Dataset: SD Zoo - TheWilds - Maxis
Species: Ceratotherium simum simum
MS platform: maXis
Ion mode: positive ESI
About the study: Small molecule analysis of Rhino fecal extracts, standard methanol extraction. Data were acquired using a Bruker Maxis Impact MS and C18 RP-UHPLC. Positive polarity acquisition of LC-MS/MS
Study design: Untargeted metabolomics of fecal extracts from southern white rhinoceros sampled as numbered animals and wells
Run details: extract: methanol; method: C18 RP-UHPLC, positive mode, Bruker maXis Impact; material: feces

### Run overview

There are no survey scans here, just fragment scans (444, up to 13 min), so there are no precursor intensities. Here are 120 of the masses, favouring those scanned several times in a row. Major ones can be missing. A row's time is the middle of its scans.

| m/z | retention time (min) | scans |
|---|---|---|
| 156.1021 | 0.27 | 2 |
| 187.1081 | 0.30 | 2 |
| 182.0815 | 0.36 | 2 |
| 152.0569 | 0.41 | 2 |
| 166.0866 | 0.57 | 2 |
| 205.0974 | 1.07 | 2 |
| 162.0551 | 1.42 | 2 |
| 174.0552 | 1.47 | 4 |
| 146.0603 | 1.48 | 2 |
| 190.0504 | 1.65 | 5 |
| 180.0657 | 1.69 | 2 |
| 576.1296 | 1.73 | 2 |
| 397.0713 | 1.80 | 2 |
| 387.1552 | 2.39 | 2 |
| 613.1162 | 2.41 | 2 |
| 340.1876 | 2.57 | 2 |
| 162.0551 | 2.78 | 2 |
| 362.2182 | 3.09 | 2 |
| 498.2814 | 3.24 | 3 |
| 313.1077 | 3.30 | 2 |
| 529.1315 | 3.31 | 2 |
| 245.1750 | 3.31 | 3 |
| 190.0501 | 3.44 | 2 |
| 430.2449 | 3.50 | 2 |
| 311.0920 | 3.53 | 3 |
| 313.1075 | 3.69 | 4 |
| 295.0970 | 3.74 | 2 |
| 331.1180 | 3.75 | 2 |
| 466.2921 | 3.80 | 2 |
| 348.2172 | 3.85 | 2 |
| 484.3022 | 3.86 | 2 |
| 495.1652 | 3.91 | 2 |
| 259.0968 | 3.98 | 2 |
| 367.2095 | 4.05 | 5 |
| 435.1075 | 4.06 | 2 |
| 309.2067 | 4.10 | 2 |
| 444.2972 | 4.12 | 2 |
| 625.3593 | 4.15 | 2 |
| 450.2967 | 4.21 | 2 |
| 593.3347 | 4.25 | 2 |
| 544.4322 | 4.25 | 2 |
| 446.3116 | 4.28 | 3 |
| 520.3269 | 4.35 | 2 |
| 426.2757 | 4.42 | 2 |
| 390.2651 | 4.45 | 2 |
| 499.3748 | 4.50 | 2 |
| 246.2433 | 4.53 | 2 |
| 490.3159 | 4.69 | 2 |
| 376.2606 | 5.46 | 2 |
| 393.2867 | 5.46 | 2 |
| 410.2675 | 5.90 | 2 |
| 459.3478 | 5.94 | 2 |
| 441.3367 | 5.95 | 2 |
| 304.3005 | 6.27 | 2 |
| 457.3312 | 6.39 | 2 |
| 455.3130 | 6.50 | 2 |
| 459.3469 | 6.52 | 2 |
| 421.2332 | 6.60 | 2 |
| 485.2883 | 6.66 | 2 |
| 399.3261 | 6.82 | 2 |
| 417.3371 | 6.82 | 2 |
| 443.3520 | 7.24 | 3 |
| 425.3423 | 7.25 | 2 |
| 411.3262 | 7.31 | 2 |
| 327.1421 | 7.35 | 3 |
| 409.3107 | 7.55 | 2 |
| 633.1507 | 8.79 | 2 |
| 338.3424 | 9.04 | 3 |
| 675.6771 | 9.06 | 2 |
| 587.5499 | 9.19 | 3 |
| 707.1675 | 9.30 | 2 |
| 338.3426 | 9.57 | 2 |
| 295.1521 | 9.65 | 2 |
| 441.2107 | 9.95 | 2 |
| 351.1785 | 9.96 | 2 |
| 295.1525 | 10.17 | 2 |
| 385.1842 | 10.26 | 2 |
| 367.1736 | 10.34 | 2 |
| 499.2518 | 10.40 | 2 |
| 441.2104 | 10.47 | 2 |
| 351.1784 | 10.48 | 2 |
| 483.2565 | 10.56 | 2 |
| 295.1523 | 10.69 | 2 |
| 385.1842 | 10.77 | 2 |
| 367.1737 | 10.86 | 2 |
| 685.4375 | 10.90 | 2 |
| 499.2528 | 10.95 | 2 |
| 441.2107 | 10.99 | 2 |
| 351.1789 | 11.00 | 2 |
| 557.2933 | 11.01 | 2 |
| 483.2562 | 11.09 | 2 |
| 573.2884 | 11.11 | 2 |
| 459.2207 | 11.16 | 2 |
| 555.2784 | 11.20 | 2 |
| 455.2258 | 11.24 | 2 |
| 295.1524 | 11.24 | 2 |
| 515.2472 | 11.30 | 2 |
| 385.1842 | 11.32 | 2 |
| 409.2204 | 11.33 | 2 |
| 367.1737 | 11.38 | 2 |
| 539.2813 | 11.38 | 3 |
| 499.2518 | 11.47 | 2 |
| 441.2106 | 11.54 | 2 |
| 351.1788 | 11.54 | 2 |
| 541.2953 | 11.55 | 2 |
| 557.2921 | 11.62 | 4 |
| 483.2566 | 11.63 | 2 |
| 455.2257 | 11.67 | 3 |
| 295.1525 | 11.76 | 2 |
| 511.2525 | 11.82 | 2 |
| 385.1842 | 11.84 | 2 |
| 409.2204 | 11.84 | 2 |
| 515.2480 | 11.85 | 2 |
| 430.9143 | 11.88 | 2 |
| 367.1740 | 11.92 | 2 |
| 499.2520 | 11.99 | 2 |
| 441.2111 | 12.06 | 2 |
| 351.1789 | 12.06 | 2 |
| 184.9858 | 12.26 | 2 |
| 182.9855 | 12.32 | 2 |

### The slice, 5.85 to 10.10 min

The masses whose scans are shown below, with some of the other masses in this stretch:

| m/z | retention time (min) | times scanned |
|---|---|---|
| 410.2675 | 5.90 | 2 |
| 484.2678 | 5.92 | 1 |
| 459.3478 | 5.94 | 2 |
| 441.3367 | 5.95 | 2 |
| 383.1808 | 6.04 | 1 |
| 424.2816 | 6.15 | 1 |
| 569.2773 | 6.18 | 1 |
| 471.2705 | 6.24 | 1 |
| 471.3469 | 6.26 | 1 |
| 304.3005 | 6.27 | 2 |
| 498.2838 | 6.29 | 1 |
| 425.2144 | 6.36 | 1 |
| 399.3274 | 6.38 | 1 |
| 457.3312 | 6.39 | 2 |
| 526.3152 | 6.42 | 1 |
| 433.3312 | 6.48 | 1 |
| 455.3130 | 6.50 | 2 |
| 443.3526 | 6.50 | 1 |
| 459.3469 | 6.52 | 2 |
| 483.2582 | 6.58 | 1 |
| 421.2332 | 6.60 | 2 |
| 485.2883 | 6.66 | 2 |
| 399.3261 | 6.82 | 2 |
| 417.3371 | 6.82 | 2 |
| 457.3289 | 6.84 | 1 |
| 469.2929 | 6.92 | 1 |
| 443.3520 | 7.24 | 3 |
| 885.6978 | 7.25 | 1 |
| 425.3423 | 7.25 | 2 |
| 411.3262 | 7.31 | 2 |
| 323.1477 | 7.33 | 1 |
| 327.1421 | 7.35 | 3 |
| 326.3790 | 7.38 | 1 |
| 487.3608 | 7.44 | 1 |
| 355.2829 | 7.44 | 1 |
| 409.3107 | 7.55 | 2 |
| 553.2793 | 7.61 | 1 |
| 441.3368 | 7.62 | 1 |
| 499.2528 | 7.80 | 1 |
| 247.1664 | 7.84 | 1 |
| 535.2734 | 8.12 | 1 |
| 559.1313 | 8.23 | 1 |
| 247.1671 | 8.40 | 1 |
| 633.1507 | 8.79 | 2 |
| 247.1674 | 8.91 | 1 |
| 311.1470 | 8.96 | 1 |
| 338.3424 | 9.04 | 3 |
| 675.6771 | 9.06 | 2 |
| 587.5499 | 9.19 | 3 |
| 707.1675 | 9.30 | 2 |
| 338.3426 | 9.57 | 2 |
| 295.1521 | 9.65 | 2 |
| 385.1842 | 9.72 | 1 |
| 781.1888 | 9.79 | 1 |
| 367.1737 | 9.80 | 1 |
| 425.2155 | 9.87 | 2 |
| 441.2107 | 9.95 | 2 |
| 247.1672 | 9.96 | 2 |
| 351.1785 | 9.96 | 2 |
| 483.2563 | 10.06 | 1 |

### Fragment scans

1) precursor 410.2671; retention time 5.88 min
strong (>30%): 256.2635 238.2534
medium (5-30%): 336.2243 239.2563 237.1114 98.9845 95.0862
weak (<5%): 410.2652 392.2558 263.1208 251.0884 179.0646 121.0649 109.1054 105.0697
C19H41NO6P+; most likely C19H40NO6P as [M+H]+. No structure assigned.
Peaks: 95.0862 C7H11+; 98.9845 H4O4P+; 105.0697 C8H9+; 121.0649 C8H9O+; 238.2534 C16H32N+; 256.2635 C16H34NO+; 392.2558 C19H39NO5P+ loss of H2O; 410.2652 precursor

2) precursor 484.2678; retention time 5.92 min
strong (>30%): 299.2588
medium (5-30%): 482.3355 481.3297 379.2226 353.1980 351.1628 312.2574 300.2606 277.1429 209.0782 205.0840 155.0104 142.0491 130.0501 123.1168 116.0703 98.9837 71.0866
Probably LPS 15:0, C21H42NO9P, as [M+H]+.
Peaks: 71.0866 C5H11+; 98.9837 H4O4P+; 116.0703 C5H10NO2+; 123.1168 C9H15+; 130.0501 C5H8NO3+; 155.0104 C3H8O5P+; 299.2588 C18H35O3+; 353.1980 C19H29O6+

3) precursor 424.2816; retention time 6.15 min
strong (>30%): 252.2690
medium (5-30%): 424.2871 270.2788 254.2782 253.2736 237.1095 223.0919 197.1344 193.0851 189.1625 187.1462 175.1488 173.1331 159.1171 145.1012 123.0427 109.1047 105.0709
Best ion formula, uncertain: C20H43NO6P+. This scan alone may not settle the call.
Peaks: 105.0709 C8H9+; 145.1012 C11H13+; 159.1171 C12H15+; 173.1331 C13H17+; 175.1488 C13H19+; 252.2690 C17H34N+; 270.2788 C17H36NO+; 424.2871 precursor

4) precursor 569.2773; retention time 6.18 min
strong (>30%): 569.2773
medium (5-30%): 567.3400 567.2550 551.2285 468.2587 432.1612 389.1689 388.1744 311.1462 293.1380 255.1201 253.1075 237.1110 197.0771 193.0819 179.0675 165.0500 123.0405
Best ion formula, uncertain: C33H37N4O5+. This scan alone may not settle the call.

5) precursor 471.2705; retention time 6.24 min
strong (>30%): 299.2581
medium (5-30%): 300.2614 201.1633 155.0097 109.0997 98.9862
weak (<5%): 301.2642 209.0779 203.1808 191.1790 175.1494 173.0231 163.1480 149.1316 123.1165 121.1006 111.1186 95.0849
Tentatively the lipid LPG 15:0 (C21H43O9P, [M+H]+). This scan alone may not settle the call.
Peaks: 95.0849 C7H11+; 201.1633 C15H21+; 299.2581 C18H35O3+

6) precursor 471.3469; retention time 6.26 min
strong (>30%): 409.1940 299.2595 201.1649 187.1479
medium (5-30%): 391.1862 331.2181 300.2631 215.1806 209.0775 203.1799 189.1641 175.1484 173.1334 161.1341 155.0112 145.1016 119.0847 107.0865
Best ion formula, uncertain: C30H47O4+. Likely class: Prenol lipids. This scan alone may not settle the call.
Peaks: 107.0865 C8H11+; 145.1016 C11H13+; 173.1334 C13H17+; 175.1484 C13H19+; 187.1479 C14H19+; 189.1641 C14H21+; 201.1649 C15H21+; 203.1799 C15H23+; 215.1806 C16H23+; 299.2595 C18H35O3+

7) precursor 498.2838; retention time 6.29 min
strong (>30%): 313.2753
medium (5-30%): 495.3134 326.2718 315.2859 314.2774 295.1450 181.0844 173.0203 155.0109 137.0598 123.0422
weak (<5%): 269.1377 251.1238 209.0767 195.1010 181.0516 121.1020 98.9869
The ion is C22H45NO9P+. Likely class: Glycerophospholipids. This scan alone may not settle the call.
Peaks: 121.1020 C9H13+; 137.0598 C8H9O2+; 155.0109 C3H8O5P+; 195.1010 C11H15O3+; 269.1377 C14H21O5+; 313.2753 C19H37O3+

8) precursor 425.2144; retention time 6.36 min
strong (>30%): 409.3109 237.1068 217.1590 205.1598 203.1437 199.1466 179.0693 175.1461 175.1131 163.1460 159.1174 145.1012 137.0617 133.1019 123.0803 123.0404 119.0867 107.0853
Best ion formula, uncertain: C20H34NaO8+. This spectrum alone may not be enough to confirm it.
Peaks: 107.0853 C8H11+; 119.0867 C9H11+; 123.0803 C8H11O+; 133.1019 C10H13+; 145.1012 C11H13+; 159.1174 C12H15+; 175.1131 C12H15O+; 179.0693 C8H12NaO3+; 203.1437 C14H19O+; 205.1598 C14H21O+; 217.1590 C15H21O+

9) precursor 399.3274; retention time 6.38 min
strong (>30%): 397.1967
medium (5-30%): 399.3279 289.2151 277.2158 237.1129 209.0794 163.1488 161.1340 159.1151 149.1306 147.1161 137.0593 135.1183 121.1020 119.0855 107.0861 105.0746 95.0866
Best ion formula, uncertain: C27H43O2+. This scan alone may not settle the call. Much of the strong signal is not assigned to this ion.

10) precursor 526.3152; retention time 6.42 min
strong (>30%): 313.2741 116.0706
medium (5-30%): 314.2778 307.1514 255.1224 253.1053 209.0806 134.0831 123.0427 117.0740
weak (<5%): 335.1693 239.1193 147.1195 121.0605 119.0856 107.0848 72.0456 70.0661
Tentatively the lipid LPS 18:0 (C24H48NO9P, [M+H]+).
Peaks: 70.0661 C4H8N+; 116.0706 C5H10NO2+; 119.0856 C9H11+; 209.0806 C11H13O4+; 255.1224 C13H19O5+; 313.2741 C19H37O3+

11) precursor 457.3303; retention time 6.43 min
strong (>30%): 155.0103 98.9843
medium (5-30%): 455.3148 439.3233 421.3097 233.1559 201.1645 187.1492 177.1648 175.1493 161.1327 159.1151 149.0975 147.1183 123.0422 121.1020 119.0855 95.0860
The ion is C29H45O4+. This scan alone may not settle the call.

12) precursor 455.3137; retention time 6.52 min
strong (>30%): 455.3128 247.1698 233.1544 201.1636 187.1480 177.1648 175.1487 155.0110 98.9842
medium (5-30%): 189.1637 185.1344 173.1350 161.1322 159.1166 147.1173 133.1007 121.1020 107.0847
Best ion formula, uncertain: C27H44NaO4+. This scan alone may not settle the call.
Candidates for C27H44O4 [M+Na]+, with the chance of each: Calcitetrol, C=C1C(=CC=C2CCCC3(C)C2CCC3C(C)CCC(O)C(C)(C)O)CC(O)CC1O: 14%; not listed: 86%
Peaks: 121.1020 C9H13+; 133.1007 C10H13+; 147.1173 C11H15+; 159.1166 C12H15+; 161.1322 C12H17+; 175.1487 C13H19+; 177.1648 C13H21+; 187.1480 C14H19+; 189.1637 C14H21+; 201.1636 C15H21+; 233.1544 C15H21O2+; 247.1698 C16H23O2+; 455.3128 precursor

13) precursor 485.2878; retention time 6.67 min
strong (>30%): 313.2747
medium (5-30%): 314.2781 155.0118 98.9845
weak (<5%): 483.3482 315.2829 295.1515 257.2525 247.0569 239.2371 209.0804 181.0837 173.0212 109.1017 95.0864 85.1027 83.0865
Probably LPG 16:0, C22H45O9P, as [M+H]+.
Peaks: 95.0864 C7H11+; 98.9845 H4O4P+; 109.1017 C8H13+; 313.2747 C19H37O3+

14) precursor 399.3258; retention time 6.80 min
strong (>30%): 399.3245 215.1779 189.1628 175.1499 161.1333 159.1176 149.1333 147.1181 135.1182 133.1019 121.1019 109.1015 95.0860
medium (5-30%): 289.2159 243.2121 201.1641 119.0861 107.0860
C27H43O2+; most likely C27H46O4 as [M+H-2H2O]+. No structure assigned. Likely class: Steroids and steroid derivatives.
Candidates, with the chance of each: 3beta,7beta-Dihydroxy-5beta-cholestan-26-oic acid, CC(CCCC(C)C1CCC2C3C(O)CC4CC(O)CCC4(C)C3CCC12C)C(=O)O as [M+H-2H2O]+: 21%; 3-hydroxy-5-cholestenoic acid, CC(CCCC(C)C1CCC2C3CC=C4CC(O)CCC4(C)C3CCC12C)C(=O)O as [M+H-H2O]+: 20%; not listed: 59%
Peaks: 95.0860 C7H11+; 107.0860 C8H11+; 109.1015 C8H13+; 119.0861 C9H11+; 121.1019 C9H13+; 133.1019 C10H13+; 147.1181 C11H15+; 149.1333 C11H17+; 159.1176 C12H15+; 161.1333 C12H17+; 201.1641 C15H21+; 243.2121 C18H27+; 289.2159 C19H29O2+; 399.3245 precursor

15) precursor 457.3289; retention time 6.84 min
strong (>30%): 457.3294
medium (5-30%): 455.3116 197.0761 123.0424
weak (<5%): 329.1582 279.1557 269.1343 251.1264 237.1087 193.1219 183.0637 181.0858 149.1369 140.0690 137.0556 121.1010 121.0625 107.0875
Best ion formula, uncertain: C27H46NaO4+. This scan alone may not settle the call.

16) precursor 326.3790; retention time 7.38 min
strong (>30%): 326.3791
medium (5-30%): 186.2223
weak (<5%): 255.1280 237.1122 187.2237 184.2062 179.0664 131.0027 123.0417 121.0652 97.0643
[M]+ of C22H48N; a weak lead is Didecyl-dimethylammonium, CCCCCCCCCC[N+](C)(C)CCCCCCCCCC or something close to it. Likely class: Organonitrogen compounds.
Peaks: 184.2062 C12H26N+; 186.2223 C12H28N+; 326.3791 precursor

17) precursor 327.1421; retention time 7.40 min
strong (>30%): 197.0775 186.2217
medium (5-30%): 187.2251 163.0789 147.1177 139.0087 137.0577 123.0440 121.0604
Best ion formula, uncertain: C14H24NaO7+. This spectrum alone may not be enough to confirm it.

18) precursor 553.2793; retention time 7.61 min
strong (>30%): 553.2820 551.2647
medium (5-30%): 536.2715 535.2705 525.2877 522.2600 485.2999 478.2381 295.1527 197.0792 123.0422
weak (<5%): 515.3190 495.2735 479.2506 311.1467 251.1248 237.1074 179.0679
Best ion formula, uncertain: C30H42NaO8+. This scan alone may not settle the call.

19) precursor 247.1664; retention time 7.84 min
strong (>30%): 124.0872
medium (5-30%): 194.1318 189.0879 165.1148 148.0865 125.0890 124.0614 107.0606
Best ion formula, uncertain: C12H19N6+.
Peaks: 107.0606 C6H7N2+; 124.0872 C6H10N3+; 148.0865 C8H10N3+ loss of C4H9N3; 165.1148 C8H13N4+ loss of C4H6N2; 189.0879 C8H9N6+ loss of C4H10

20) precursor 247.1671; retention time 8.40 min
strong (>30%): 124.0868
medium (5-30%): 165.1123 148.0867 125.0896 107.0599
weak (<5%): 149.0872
Best ion formula, uncertain: C12H19N6+.
Peaks: 107.0599 C6H7N2+; 124.0868 C6H10N3+; 148.0867 C8H10N3+ loss of C4H9N3

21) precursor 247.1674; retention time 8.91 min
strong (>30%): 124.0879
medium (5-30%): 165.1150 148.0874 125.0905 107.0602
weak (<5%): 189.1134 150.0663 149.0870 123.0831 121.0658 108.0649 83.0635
Best ion formula, uncertain: C12H19N6+.
Peaks: 107.0602 C6H7N2+; 124.0879 C6H10N3+; 148.0874 C8H10N3+ loss of C4H9N3

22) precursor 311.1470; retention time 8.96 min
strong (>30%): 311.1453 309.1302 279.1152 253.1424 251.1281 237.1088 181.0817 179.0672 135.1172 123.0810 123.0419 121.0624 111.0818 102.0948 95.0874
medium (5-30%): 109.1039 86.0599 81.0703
Best ion formula, uncertain: C14H24NaO6+.

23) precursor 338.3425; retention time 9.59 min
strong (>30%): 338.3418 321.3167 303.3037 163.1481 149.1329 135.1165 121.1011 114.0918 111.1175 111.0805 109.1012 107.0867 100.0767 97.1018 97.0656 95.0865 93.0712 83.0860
C22H44NO+; most likely C22H43NO as [M+H]+. No structure assigned. Likely class: Fatty Acyls.
Peaks: 83.0860 C6H11+; 95.0865 C7H11+; 97.0656 C6H9O+; 97.1018 C7H13+; 100.0767 C5H10NO+; 107.0867 C8H11+; 109.1012 C8H13+; 111.0805 C7H11O+; 111.1175 C8H15+; 114.0918 C6H12NO+; 121.1011 C9H13+; 135.1165 C10H15+; 149.1329 C11H17+; 163.1481 C12H19+; 303.3037 C22H39+ loss of H2O + NH3; 321.3167 C22H41O+ loss of NH3; 338.3418 precursor

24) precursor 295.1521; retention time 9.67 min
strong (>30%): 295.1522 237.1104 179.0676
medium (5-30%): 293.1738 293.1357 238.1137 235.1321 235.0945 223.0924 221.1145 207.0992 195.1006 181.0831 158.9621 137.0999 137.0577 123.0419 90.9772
Best ion formula, uncertain: C14H24NaO5+.
Candidates for C14H24O5 [M+Na]+, with the chance of each: 1,2-bis[(4S)-2,2-dimethyl-1,3-dioxolan-4-yl]but-3-en-2-ol, C=CC(O)(CC1COC(C)(C)O1)C1COC(C)(C)O1: 16%; not listed: 84%
Peaks: 137.0577 C6H10NaO2+; 179.0676 C8H12NaO3+; 181.0831 C8H14NaO3+; 195.1006 C9H16NaO3+; 207.0992 C10H16NaO3+ loss of C4H8O2; 221.1145 C11H18NaO3+ loss of C3H6O2; 235.0945 C11H16NaO4+ loss of C3H8O; 235.1321 C12H20NaO3+ loss of C2H4O2; 237.1104 C11H18NaO4+ loss of C3H6O; 295.1522 precursor

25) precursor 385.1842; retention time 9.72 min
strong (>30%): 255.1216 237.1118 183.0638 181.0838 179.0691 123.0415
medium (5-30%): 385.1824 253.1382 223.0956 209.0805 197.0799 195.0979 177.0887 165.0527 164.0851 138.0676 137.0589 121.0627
Best ion formula, uncertain: C17H30NaO8+.
Peaks: 121.0627 C6H10NaO+; 138.0676 C8H10O2+•; 165.0527 C7H10NaO3+; 177.0887 C9H14NaO2+; 179.0691 C8H12NaO3+; 181.0838 C8H14NaO3+; 183.0638 C7H12NaO4+; 197.0799 C8H14NaO4+; 209.0805 C11H13O4+; 223.0956 C10H16NaO4+; 255.1216 C11H20NaO5+; 385.1824 precursor

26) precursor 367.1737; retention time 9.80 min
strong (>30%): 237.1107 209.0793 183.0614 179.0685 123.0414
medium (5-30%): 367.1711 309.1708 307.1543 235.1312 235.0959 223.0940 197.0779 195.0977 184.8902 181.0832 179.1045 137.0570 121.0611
C17H28NaO7+; most likely C17H28O7 as [M+Na]+. No structure assigned. This scan alone may not settle the call.
Peaks: 137.0570 C6H10NaO2+; 179.0685 C8H12NaO3+; 179.1045 C9H16NaO2+; 181.0832 C8H14NaO3+; 197.0779 C8H14NaO4+; 209.0793 C9H14NaO4+; 223.0940 C10H16NaO4+; 235.0959 C11H16NaO4+; 235.1312 C12H20NaO3+; 237.1107 C11H18NaO4+; 307.1543 C17H23O5+; 309.1708 C17H25O5+; 367.1711 precursor

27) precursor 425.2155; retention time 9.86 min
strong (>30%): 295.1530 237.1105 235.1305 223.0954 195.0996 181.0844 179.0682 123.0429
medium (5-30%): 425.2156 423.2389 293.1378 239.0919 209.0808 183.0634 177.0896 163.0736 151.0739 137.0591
C20H34NaO8+; most likely C20H34O8 as [M+Na]+. No structure assigned.
Peaks: 137.0591 C8H9O2+; 151.0739 C7H12NaO2+; 163.0736 C8H12NaO2+; 177.0896 C9H14NaO2+; 179.0682 C8H12NaO3+; 181.0844 C8H14NaO3+; 183.0634 C7H12NaO4+; 195.0996 C9H16NaO3+; 209.0808 C11H13O4+; 223.0954 C10H16NaO4+; 235.1305 C12H20NaO3+; 237.1105 C11H18NaO4+; 239.0919 C12H15O5+; 293.1378 C14H22NaO5+; 295.1530 C14H24NaO5+; 425.2156 precursor

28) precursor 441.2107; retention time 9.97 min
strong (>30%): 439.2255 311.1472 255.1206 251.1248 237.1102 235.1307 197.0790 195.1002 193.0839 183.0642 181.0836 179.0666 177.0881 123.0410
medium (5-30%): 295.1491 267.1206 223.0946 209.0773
C20H34NaO9+; most likely C20H34O9 as [M+Na]+. No structure assigned. This scan alone may not settle the call.
Peaks: 177.0881 C9H14NaO2+; 181.0836 C8H14NaO3+; 183.0642 C7H12NaO4+; 193.0839 C9H14NaO3+; 195.1002 C9H16NaO3+; 197.0790 C8H14NaO4+; 223.0946 C10H16NaO4+; 235.1307 C12H20NaO3+; 237.1102 C11H18NaO4+; 251.1248 C12H20NaO4+; 255.1206 C11H20NaO5+; 267.1206 C12H20NaO5+; 311.1472 C14H24NaO6+

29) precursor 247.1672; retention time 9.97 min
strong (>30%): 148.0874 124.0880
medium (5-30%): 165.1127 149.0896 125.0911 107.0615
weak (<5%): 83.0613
Best ion formula, uncertain: C12H19N6+.
Peaks: 83.0613 C4H7N2+; 107.0615 C6H7N2+; 124.0880 C6H10N3+; 148.0874 C8H10N3+ loss of C4H9N3

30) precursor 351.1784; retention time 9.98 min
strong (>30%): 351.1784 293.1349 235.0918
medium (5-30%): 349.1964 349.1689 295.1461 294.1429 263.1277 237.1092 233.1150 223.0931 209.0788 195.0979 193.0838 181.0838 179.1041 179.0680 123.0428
Best ion formula, uncertain: C17H28NaO6+. This scan alone may not settle the call.

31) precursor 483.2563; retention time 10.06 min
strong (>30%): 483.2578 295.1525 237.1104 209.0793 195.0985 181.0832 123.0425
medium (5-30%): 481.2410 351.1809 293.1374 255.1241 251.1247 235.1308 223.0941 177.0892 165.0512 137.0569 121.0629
Unknown.

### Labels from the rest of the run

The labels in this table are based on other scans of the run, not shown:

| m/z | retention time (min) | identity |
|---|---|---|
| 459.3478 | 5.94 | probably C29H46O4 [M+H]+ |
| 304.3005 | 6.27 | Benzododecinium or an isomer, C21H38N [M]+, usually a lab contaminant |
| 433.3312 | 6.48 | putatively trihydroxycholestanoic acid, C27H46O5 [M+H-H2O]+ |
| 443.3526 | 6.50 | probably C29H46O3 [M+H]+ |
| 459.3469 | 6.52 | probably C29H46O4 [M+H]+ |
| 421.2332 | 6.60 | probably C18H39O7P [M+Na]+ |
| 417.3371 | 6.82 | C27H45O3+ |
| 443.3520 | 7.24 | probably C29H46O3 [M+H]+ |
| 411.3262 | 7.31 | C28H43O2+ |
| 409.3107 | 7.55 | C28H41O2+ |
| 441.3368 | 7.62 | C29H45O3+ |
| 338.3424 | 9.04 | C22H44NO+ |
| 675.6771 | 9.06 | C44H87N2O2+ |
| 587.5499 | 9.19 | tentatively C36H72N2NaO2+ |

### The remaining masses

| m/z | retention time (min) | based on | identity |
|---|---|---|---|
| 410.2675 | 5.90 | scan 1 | probably C19H40NO6P [M+H]+ |
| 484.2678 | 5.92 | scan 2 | likely LPS 15:0, C21H42NO9P [M+H]+ |
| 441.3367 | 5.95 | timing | probably [M+H-H2O]+ of the molecule that gives 459.3478 (C29H46O4) |
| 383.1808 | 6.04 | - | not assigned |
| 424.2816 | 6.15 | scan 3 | tentatively C20H43NO6P+ |
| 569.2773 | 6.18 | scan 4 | tentatively C33H37N4O5+ |
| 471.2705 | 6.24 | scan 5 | tentatively LPG 15:0, C21H43O9P [M+H]+ |
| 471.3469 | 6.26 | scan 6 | tentatively C30H47O4+ |
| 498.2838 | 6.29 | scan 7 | probably C22H45NO9P+ |
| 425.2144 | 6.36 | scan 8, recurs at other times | tentatively C20H34NaO8+ (perhaps background, or a peak's tail) |
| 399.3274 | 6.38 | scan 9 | tentatively C27H43O2+ (the spectrum may be mixed) |
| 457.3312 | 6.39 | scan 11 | probably C29H45O4+ |
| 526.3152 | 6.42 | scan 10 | tentatively LPS 18:0, C24H48NO9P [M+H]+ |
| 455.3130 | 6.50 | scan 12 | tentatively C27H44NaO4+ |
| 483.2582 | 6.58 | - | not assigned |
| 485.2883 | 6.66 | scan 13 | likely LPG 16:0, C22H45O9P [M+H]+ |
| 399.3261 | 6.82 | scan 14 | probably C27H46O4 [M+H-2H2O]+ |
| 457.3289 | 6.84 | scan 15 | tentatively C27H46NaO4+ |
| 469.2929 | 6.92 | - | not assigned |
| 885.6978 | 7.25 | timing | probably [2M+H]+ of the molecule that gives 443.3520 (C29H46O3) |
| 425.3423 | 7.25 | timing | probably [M+H-H2O]+ of the molecule that gives 443.3520 (C29H46O3) |
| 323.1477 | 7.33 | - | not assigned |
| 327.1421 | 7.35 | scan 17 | tentatively C14H24NaO7+ |
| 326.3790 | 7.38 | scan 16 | tentatively Didecyl-dimethylammonium or an isomer, C22H48N [M]+, usually a lab contaminant |
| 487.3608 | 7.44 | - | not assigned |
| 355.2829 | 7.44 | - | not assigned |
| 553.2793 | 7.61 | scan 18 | tentatively C30H42NaO8+ |
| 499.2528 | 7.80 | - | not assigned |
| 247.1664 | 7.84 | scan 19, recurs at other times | tentatively C12H19N6+ (perhaps background, or a peak's tail) |
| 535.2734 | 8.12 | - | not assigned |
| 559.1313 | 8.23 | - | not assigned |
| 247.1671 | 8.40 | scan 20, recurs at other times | tentatively C12H19N6+ (perhaps background, or a peak's tail) |
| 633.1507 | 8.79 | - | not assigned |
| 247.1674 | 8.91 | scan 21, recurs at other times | tentatively C12H19N6+ (perhaps background, or a peak's tail) |
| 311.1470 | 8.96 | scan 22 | tentatively C14H24NaO6+ |
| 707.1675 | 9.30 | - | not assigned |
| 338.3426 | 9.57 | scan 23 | probably C22H43NO [M+H]+ |
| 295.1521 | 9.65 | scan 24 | tentatively C14H24NaO5+ |
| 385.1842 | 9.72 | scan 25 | tentatively C17H30NaO8+ |
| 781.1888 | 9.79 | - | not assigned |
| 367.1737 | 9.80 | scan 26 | probably C17H28O7 [M+Na]+ |
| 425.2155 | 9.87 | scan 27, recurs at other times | probably C20H34O8 [M+Na]+ (perhaps background, or a peak's tail) |
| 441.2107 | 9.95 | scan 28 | probably C20H34O9 [M+Na]+ |
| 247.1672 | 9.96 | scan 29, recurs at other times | tentatively C12H19N6+ (perhaps background, or a peak's tail) |
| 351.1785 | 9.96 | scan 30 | tentatively C17H28NaO6+ |
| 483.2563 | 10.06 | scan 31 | not assigned |

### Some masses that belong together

- At 5.94 min, 2 masses probably come from one molecule, C29H46O4: 459.3478 [M+H]+ and 441.3367 [M+H-H2O]+.
- At 7.24 min, 3 masses probably come from one molecule, C29H46O3: 443.3520 [M+H]+, 425.3423 [M+H-H2O]+ and 885.6978 [2M+H]+.